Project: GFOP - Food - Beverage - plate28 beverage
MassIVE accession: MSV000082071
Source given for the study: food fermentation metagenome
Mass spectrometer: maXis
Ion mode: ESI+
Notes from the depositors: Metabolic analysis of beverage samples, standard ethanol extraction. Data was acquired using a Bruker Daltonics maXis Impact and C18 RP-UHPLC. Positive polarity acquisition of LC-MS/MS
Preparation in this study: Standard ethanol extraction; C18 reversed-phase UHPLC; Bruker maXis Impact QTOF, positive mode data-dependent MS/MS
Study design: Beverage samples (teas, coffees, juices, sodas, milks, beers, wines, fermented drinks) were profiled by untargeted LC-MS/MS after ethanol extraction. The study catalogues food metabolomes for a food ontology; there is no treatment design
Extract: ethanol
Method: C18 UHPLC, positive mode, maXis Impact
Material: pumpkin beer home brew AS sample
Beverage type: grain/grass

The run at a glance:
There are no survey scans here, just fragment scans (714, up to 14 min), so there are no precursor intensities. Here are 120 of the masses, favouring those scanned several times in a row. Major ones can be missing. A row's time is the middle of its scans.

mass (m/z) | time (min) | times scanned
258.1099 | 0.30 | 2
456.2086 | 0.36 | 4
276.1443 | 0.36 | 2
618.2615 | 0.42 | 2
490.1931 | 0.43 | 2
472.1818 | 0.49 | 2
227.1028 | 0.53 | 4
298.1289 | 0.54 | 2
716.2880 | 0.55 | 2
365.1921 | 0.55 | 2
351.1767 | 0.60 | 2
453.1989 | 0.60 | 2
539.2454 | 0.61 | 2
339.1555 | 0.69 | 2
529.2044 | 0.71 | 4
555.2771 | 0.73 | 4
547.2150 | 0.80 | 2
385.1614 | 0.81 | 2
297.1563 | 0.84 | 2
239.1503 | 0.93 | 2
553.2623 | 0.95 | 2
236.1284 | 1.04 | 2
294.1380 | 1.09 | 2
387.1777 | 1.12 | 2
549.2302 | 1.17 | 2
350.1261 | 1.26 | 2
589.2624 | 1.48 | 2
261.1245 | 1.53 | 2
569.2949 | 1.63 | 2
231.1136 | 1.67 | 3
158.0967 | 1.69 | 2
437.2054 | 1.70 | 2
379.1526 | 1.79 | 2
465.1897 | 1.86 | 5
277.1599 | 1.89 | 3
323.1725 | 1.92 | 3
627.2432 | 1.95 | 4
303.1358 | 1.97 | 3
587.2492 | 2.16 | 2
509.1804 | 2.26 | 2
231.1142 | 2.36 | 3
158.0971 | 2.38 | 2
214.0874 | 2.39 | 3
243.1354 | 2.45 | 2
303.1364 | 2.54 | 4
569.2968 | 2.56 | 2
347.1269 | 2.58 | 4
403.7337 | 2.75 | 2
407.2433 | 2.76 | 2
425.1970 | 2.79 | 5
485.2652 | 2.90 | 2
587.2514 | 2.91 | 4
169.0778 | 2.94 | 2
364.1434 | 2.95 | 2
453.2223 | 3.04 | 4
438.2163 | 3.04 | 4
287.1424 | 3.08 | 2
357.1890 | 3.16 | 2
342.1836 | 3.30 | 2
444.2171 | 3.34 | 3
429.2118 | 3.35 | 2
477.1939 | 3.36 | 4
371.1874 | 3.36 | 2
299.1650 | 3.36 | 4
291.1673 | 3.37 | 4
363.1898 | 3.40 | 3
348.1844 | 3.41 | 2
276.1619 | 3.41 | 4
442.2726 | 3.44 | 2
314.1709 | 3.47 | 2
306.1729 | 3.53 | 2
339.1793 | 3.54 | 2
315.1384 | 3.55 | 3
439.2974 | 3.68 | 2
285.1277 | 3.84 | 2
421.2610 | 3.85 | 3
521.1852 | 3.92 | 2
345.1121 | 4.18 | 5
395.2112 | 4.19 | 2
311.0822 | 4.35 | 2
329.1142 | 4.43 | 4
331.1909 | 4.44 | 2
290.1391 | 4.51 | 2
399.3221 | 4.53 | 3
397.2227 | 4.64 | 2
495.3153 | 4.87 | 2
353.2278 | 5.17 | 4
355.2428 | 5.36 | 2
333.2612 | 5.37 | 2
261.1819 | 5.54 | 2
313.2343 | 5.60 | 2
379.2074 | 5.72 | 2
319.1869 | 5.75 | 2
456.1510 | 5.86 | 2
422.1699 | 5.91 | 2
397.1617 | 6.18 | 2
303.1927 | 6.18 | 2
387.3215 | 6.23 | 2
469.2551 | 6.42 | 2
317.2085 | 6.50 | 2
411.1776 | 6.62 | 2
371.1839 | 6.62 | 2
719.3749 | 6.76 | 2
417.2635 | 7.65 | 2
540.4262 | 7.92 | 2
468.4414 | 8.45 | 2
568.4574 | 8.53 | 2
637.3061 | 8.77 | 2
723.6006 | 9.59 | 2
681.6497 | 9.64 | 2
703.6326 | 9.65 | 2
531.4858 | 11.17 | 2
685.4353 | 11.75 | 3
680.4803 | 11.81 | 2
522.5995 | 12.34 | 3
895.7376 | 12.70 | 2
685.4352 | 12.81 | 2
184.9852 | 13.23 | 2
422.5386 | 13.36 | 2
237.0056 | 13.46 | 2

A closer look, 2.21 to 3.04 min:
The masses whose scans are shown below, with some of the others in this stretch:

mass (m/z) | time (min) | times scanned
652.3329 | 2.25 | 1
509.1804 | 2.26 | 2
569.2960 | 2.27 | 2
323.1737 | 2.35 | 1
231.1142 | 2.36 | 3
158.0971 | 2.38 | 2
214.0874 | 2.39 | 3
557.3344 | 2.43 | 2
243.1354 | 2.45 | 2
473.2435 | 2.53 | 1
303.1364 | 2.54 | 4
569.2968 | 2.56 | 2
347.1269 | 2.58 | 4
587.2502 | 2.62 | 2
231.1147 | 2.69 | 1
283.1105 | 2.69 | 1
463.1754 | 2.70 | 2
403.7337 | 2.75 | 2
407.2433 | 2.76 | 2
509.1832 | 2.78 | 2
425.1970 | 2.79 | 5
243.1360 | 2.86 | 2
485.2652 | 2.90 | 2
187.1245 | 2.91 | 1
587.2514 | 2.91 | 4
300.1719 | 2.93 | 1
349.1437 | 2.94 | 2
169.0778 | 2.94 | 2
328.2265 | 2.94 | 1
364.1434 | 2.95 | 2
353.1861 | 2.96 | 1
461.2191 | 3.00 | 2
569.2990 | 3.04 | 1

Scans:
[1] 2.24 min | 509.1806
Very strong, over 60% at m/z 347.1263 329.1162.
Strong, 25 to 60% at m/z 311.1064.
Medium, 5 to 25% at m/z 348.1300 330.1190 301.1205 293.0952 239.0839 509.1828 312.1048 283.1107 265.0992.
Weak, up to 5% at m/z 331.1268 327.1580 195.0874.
Precursor loses C6H10O5 to 347.1263, C6H12O6 to 329.1162.

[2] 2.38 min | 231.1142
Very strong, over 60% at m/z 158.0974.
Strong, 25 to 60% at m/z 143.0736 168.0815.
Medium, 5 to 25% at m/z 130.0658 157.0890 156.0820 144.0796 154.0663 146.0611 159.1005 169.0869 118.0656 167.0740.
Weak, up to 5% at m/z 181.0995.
Tetrahydroharman-3-carboxylic acid, C13H14N2O2, [M+H]+, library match (level 2). SMILES CC1NC(C(=O)O)Cc2c1[nH]c1ccccc21 A positional isomer or stereoisomer could give the same spectrum.
Annotated peaks:
  118.0656: C8H8N+
  130.0658: C9H8N+ indolylmethyl (quinolinium)
  143.0736: C10H9N+•
  146.0611: C9H8NO+ loss of C4H7NO
  154.0663: C11H8N+ loss of C2H7NO2
  157.0890: C11H11N+•
  158.0974: C11H12N+ loss of C2H3NO2
  168.0815: C12H10N+ loss of CH5NO2

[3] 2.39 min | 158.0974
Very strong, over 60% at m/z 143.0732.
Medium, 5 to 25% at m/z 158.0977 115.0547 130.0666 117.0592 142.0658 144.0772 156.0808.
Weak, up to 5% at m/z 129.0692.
The ion is C11H12N+. Possibly formed in the source.
Annotated peaks:
  115.0547: C9H7+ loss of C2H5N
  129.0692: C10H9+ loss of CH3N
  142.0658: C10H8N+ loss of CH4
  143.0732: C10H9N+•
  158.0977: precursor

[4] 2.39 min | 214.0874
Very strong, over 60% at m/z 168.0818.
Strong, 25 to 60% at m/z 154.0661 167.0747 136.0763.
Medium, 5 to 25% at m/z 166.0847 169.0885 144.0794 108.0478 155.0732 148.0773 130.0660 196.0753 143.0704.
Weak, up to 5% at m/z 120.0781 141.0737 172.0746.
Appears at about the same time as scan 2, and together they fit one molecule, C13H14N2O2, as [M+H]+ there and [M+H-NH3]+ here. So this ion is probably C13H12NO2+.
Annotated peaks:
  130.0660: C9H8N+ loss of C4H4O2
  154.0661: C11H8N+ loss of C2H4O2
  168.0818: C12H10N+ loss of CH2O2
  169.0885: C12H11N+•
  172.0746: C11H10NO+ loss of C2H2O
  196.0753: C13H10NO+ loss of H2O

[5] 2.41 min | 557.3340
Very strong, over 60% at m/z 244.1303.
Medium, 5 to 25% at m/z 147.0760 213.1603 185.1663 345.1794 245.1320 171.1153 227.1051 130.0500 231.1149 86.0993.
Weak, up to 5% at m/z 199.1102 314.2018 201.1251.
C25H45N6O8+; most likely C25H44N6O8 as [M+H]+. No structure assigned. Likely class: Polypeptides.
Annotated peaks:
  130.0500: C5H8NO3+
  147.0760: C5H11N2O3+
  213.1603: C11H21N2O2+
  244.1303: C10H18N3O4+
  314.2018: C10H28N5O6+

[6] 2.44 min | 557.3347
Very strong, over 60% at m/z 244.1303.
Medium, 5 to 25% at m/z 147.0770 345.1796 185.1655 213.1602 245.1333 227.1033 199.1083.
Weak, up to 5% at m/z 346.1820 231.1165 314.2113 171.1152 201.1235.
C25H45N6O8+; most likely C25H44N6O8 as [M+H]+. No structure assigned.
Annotated peaks:
  147.0770: C5H11N2O3+
  185.1655: C10H21N2O+
  199.1083: C9H15N2O3+
  201.1235: C9H17N2O3+
  213.1602: C11H21N2O2+
  231.1165: C18H15+
  244.1303: C10H18N3O4+
  314.2113: C20H28NO2+
  345.1796: C16H27NO7+•

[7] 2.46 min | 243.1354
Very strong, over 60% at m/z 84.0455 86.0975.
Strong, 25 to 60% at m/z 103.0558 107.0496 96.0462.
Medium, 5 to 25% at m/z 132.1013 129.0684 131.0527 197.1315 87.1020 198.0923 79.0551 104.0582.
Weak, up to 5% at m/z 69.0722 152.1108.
The ion is C11H19N2O4+.
Annotated peaks:
  79.0551: C6H7+
  84.0455: C4H6NO+
  86.0975: C5H12N+
  107.0496: C7H7O+
  132.1013: C6H14NO2+

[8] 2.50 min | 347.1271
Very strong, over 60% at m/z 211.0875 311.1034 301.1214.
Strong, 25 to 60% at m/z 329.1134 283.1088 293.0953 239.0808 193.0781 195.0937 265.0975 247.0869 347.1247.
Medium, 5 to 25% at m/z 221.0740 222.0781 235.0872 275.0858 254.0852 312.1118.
C17H19N2O6+; most likely C17H18N2O6 as [M+H]+. No structure assigned.
Annotated peaks:
  211.0875: C13H11N2O+
  222.0781: C14H10N2O+•
  235.0872: C15H11N2O+
  239.0808: C14H11N2O2+
  247.0869: C16H11N2O+
  265.0975: C16H13N2O2+
  283.1088: C16H15N2O3+ loss of CH2O2 + H2O
  311.1034: C17H15N2O4+ loss of 2 H2O
  312.1118: C17H16N2O4+•
  329.1134: C17H17N2O5+ loss of H2O
  347.1247: precursor
Possible structures for C17H18N2O6 [M+H]+ (probability):
  O=C(O)c1cc2c([nH]c3ccccc32)c(C(O)CC(O)C(O)CO)n1 (in silico), p=14%
  other, p=86%

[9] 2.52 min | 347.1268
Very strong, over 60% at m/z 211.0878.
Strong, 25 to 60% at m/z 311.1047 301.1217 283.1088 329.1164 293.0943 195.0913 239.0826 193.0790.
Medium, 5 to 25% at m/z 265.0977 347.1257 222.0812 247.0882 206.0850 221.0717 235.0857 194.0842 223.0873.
C17H19N2O6+; most likely C17H18N2O6 as [M+H]+. No structure assigned.
Annotated peaks:
  194.0842: C13H10N2+•
  195.0913: C13H11N2+
  206.0850: C14H10N2+•
  211.0878: C13H11N2O+
  221.0717: C14H9N2O+
  223.0873: C14H11N2O+
  235.0857: C15H11N2O+
  239.0826: C14H11N2O2+
  247.0882: C16H11N2O+
  265.0977: C16H13N2O2+
  283.1088: C16H15N2O3+ loss of CH2O2 + H2O
  293.0943: C17H13N2O3+ loss of 3 H2O
  311.1047: C17H15N2O4+ loss of 2 H2O
  347.1257: precursor
Possible structures for C17H18N2O6 [M+H]+ (probability):
  O=C(O)c1cc2c([nH]c3ccccc32)c(C(O)CC(O)C(O)CO)n1 (in silico), p=14%
  other, p=86%

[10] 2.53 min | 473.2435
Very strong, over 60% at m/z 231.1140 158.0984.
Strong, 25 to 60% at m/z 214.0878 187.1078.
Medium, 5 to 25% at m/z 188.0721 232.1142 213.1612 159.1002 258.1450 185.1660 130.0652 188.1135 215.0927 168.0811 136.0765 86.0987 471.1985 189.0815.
Low-mass fragments fit 136.0765 C8H10NO+, 130.0652 C9H8N+.

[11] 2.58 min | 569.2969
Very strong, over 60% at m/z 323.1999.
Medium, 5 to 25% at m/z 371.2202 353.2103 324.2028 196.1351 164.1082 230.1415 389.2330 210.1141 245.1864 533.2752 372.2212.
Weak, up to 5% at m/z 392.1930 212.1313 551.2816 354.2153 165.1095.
Precursor loses C6H12O6 to 389.2330. Low-mass fragments fit 164.1082 C10H14NO+.

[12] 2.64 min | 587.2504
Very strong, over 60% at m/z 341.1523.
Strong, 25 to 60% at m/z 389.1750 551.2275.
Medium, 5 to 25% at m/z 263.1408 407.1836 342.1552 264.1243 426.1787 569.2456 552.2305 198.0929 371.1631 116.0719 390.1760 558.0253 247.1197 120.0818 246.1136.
Precursor loses 2 H2O to 551.2275. Low-mass fragments fit 120.0818 C8H10N+.

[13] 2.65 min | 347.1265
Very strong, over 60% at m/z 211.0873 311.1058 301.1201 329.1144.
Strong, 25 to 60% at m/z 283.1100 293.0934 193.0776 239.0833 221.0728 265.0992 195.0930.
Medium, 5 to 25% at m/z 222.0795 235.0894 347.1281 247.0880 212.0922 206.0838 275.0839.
C17H19N2O6+; most likely C17H18N2O6 as [M+H]+. No structure assigned.
Annotated peaks:
  195.0930: C13H11N2+
  206.0838: C14H10N2+•
  211.0873: C13H11N2O+
  222.0795: C14H10N2O+•
  239.0833: C14H11N2O2+
  247.0880: C16H11N2O+
  265.0992: C16H13N2O2+
  283.1100: C16H15N2O3+ loss of CH2O2 + H2O
  293.0934: C17H13N2O3+ loss of 3 H2O
  301.1201: C16H17N2O4+ loss of CH2O2
  329.1144: C17H17N2O5+ loss of H2O
Possible structures for C17H18N2O6 [M+H]+ (probability):
  O=C(O)c1cc2c([nH]c3ccccc32)c(C(O)CC(O)C(O)CO)n1 (in silico), p=14%
  other, p=86%

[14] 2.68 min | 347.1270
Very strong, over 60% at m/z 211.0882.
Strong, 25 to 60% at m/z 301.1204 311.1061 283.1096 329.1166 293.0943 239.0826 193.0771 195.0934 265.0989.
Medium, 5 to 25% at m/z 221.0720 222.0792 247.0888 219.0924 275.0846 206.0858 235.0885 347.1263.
C17H19N2O6+; most likely C17H18N2O6 as [M+H]+. No structure assigned.
Annotated peaks:
  193.0771: C13H9N2+
  211.0882: C13H11N2O+
  219.0924: C15H11N2+
  221.0720: C14H9N2O+
  222.0792: C14H10N2O+•
  239.0826: C14H11N2O2+
  265.0989: C16H13N2O2+
  283.1096: C16H15N2O3+ loss of CH2O2 + H2O
  293.0943: C17H13N2O3+ loss of 3 H2O
  301.1204: C16H17N2O4+ loss of CH2O2
  347.1263: precursor
Possible structures for C17H18N2O6 [M+H]+ (probability):
  O=C(O)c1cc2c([nH]c3ccccc32)c(C(O)CC(O)C(O)CO)n1 (in silico), p=14%
  other, p=86%

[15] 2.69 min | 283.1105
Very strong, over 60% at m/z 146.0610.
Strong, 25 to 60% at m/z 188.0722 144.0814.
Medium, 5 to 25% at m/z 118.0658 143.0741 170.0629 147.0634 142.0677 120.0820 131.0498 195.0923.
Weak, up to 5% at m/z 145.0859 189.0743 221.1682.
Formula candidates: C13H19N2O3S+, score 0.38. Low-mass fragments fit 144.0814 C10H10N+, 120.0820 C8H10N+, 118.0658 C8H8N+.

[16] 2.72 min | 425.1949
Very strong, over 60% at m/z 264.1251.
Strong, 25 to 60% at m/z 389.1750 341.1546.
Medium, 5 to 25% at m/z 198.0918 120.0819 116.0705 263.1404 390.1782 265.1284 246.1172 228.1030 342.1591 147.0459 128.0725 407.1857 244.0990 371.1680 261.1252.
C20H29N2O8+; most likely C20H28N2O8 as [M+H]+. No structure assigned. Likely class: Carboxylic acids and derivatives.
Annotated peaks:
  116.0705: C5H10NO2+
  120.0819: C8H10N+
  198.0918: C13H12NO+
  228.1030: C14H14NO2+
  261.1252: C14H17N2O3+
  263.1404: C14H19N2O3+
  371.1680: C18H27O8+ loss of C2H2N2
Possible structures for C20H28N2O8 [M+H]+ (probability):
  O=C(CNC(Cc1ccccc1)C(=O)N1CCCC1C(=O)O)C(O)C(O)C(O)CO (in silico), p=19%
  O=C(O)C1CCCN1C(=O)C(Cc1ccccc1)NCC1(O)OC(CO)C(O)C1O (in silico), p=4%
  other, p=77%

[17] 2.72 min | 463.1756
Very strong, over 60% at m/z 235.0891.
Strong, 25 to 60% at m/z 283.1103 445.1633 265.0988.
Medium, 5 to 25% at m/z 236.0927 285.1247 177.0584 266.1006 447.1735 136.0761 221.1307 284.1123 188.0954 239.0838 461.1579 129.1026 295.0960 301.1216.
C22H27N2O9+; most likely C22H26N2O9 as [M+H]+. No structure assigned.
Annotated peaks:
  129.1026: C6H13N2O+
  136.0761: C8H10NO+
  177.0584: C13H7N+•
  239.0838: C19H11+
  265.0988: C16H13N2O2+
  283.1103: C21H15O+
  285.1247: C16H17N2O3+
  295.0960: C18H15O4+
  301.1216: C21H17O2+
  445.1633: C22H25N2O8+ loss of H2O

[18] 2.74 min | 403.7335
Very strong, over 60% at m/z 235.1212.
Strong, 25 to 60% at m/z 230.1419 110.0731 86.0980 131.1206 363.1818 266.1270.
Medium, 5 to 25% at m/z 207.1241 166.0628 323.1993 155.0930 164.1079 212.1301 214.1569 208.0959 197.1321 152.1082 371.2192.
Low-mass fragments fit 164.1079 C10H14NO+, 152.1082 C9H14NO+.

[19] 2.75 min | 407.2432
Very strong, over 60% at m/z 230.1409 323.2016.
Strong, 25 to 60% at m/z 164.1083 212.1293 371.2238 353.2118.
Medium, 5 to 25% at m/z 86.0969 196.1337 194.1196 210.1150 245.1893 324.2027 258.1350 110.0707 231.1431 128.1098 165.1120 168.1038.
Precursor loses 2 H2O to 371.2238, 3 H2O to 353.2118, C6H10O5 to 245.1893. Low-mass fragments fit 86.0969 C5H12N+.

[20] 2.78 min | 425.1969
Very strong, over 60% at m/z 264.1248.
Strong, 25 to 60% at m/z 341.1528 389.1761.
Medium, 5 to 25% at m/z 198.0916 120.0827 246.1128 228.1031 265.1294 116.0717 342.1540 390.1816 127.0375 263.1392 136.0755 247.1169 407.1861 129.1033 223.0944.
Precursor loses 2 H2O to 389.1761. Low-mass fragments fit 129.1033 C6H13N2O+, 116.0717 C5H10NO2+.

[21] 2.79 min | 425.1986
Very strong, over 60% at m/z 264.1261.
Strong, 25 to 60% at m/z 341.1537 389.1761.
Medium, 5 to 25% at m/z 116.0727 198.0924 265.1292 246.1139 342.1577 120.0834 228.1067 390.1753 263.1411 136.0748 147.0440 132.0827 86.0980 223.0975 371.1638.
Formula candidates: C23H26FN4O3+, score 0.19. Precursor loses 2 H2O to 389.1761.

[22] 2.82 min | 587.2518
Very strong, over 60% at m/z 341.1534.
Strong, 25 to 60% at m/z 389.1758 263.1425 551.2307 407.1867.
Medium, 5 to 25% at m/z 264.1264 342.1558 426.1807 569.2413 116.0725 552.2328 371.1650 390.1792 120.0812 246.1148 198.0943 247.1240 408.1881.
Ion C30H32FN8O4+; neutral C30H31FN8O4, RDBE 19; structure open.
Annotated peaks:
  551.2307: C30H28FN8O2+ loss of 2 H2O
  569.2413: C30H30FN8O3+ loss of H2O

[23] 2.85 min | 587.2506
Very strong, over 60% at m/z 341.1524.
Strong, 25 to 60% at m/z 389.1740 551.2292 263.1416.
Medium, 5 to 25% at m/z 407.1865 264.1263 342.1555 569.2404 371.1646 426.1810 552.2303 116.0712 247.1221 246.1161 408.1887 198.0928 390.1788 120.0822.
Precursor loses H2O to 569.2404, 2 H2O to 551.2292, C6H12O6 to 407.1865. Low-mass fragments fit 116.0712 C5H10NO2+.

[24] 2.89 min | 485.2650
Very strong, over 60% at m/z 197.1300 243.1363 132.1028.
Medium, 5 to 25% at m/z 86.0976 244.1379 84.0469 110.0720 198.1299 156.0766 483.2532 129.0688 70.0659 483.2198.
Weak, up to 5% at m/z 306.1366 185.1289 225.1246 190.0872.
Tentative composition C22H37N4O8+.
Annotated peaks:
  70.0659: C4H8N+
  86.0976: C5H12N+
  110.0720: C5H8N3+
  129.0688: C10H9+
  132.1028: C6H14NO2+
  156.0766: C6H10N3O2+
  185.1289: C9H17N2O2+
  190.0872: C11H12NO2+
  197.1300: C10H17N2O2+
  225.1246: C11H17N2O3+

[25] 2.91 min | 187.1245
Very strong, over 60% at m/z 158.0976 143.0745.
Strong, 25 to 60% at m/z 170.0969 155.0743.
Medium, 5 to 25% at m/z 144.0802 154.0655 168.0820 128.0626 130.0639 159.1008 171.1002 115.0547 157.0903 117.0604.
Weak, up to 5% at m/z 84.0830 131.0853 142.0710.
Tentatively Tetrahydroharman, CC1NCCc2c1[nH]c1ccccc21 (C12H14N2, [M+H]+).

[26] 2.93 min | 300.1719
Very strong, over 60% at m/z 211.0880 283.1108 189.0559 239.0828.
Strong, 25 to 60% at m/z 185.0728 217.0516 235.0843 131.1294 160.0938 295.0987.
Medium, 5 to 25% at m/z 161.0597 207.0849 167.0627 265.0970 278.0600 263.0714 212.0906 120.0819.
Low-mass fragments fit 131.1294 C5H15N4+, 120.0819 C8H10N+.

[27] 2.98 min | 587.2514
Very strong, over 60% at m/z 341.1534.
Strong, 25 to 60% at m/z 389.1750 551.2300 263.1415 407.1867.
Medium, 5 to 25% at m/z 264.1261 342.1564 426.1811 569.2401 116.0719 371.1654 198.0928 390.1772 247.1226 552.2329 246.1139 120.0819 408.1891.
Precursor loses H2O to 569.2401, 2 H2O to 551.2300, C6H12O6 to 407.1867. Low-mass fragments fit 120.0819 C8H10N+.

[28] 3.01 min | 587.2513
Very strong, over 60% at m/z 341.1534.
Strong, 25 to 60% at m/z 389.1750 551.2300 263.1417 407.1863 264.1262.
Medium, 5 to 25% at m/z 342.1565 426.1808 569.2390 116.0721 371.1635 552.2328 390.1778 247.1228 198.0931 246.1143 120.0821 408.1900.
Best formula C30H31FN8O4 as [M+H]+; not identified further.
Annotated peaks:
  120.0821: C5H11FNO+
  551.2300: C30H28FN8O2+ loss of 2 H2O
  569.2390: C30H30FN8O3+ loss of H2O

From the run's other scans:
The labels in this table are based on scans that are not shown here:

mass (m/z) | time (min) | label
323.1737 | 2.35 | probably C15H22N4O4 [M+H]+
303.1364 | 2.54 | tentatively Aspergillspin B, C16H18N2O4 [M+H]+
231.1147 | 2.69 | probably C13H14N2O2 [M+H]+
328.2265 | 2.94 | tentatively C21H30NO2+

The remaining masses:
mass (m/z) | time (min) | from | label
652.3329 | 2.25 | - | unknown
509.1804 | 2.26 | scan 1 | unknown
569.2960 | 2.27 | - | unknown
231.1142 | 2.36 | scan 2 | putatively Tetrahydroharman-3-carboxylic acid, C13H14N2O2 [M+H]+
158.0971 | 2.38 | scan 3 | C11H12N+
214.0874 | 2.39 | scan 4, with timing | probably [M+H-NH3]+ of the molecule that gives 231.1142 (putatively Tetrahydroharman-3-carboxylic acid)
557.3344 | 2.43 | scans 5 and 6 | probably C25H44N6O8 [M+H]+
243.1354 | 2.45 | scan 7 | C11H19N2O4+
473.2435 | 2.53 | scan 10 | unknown
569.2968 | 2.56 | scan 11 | unknown
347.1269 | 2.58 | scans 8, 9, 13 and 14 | probably C17H18N2O6 [M+H]+
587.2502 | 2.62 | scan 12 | unknown
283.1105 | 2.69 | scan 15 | unknown
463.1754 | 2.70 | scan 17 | probably C22H26N2O9 [M+H]+
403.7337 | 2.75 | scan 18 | unknown
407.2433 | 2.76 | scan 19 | unknown
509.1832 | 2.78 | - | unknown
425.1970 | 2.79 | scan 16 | probably C20H28N2O8 [M+H]+
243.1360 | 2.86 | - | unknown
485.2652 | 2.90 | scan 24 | tentatively C22H37N4O8+
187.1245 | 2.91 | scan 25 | tentatively Tetrahydroharman, C12H14N2 [M+H]+
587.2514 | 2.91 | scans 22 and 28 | probably C30H31FN8O4 [M+H]+
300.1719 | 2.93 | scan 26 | unknown
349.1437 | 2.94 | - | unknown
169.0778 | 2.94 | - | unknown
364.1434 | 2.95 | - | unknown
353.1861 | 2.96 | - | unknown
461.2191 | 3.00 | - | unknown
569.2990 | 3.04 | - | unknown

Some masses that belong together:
- At 2.36 min, 2 masses probably come from one molecule, putatively Tetrahydroharman-3-carboxylic acid (C13H14N2O2): 231.1142 [M+H]+ and 214.0874 [M+H-NH3]+.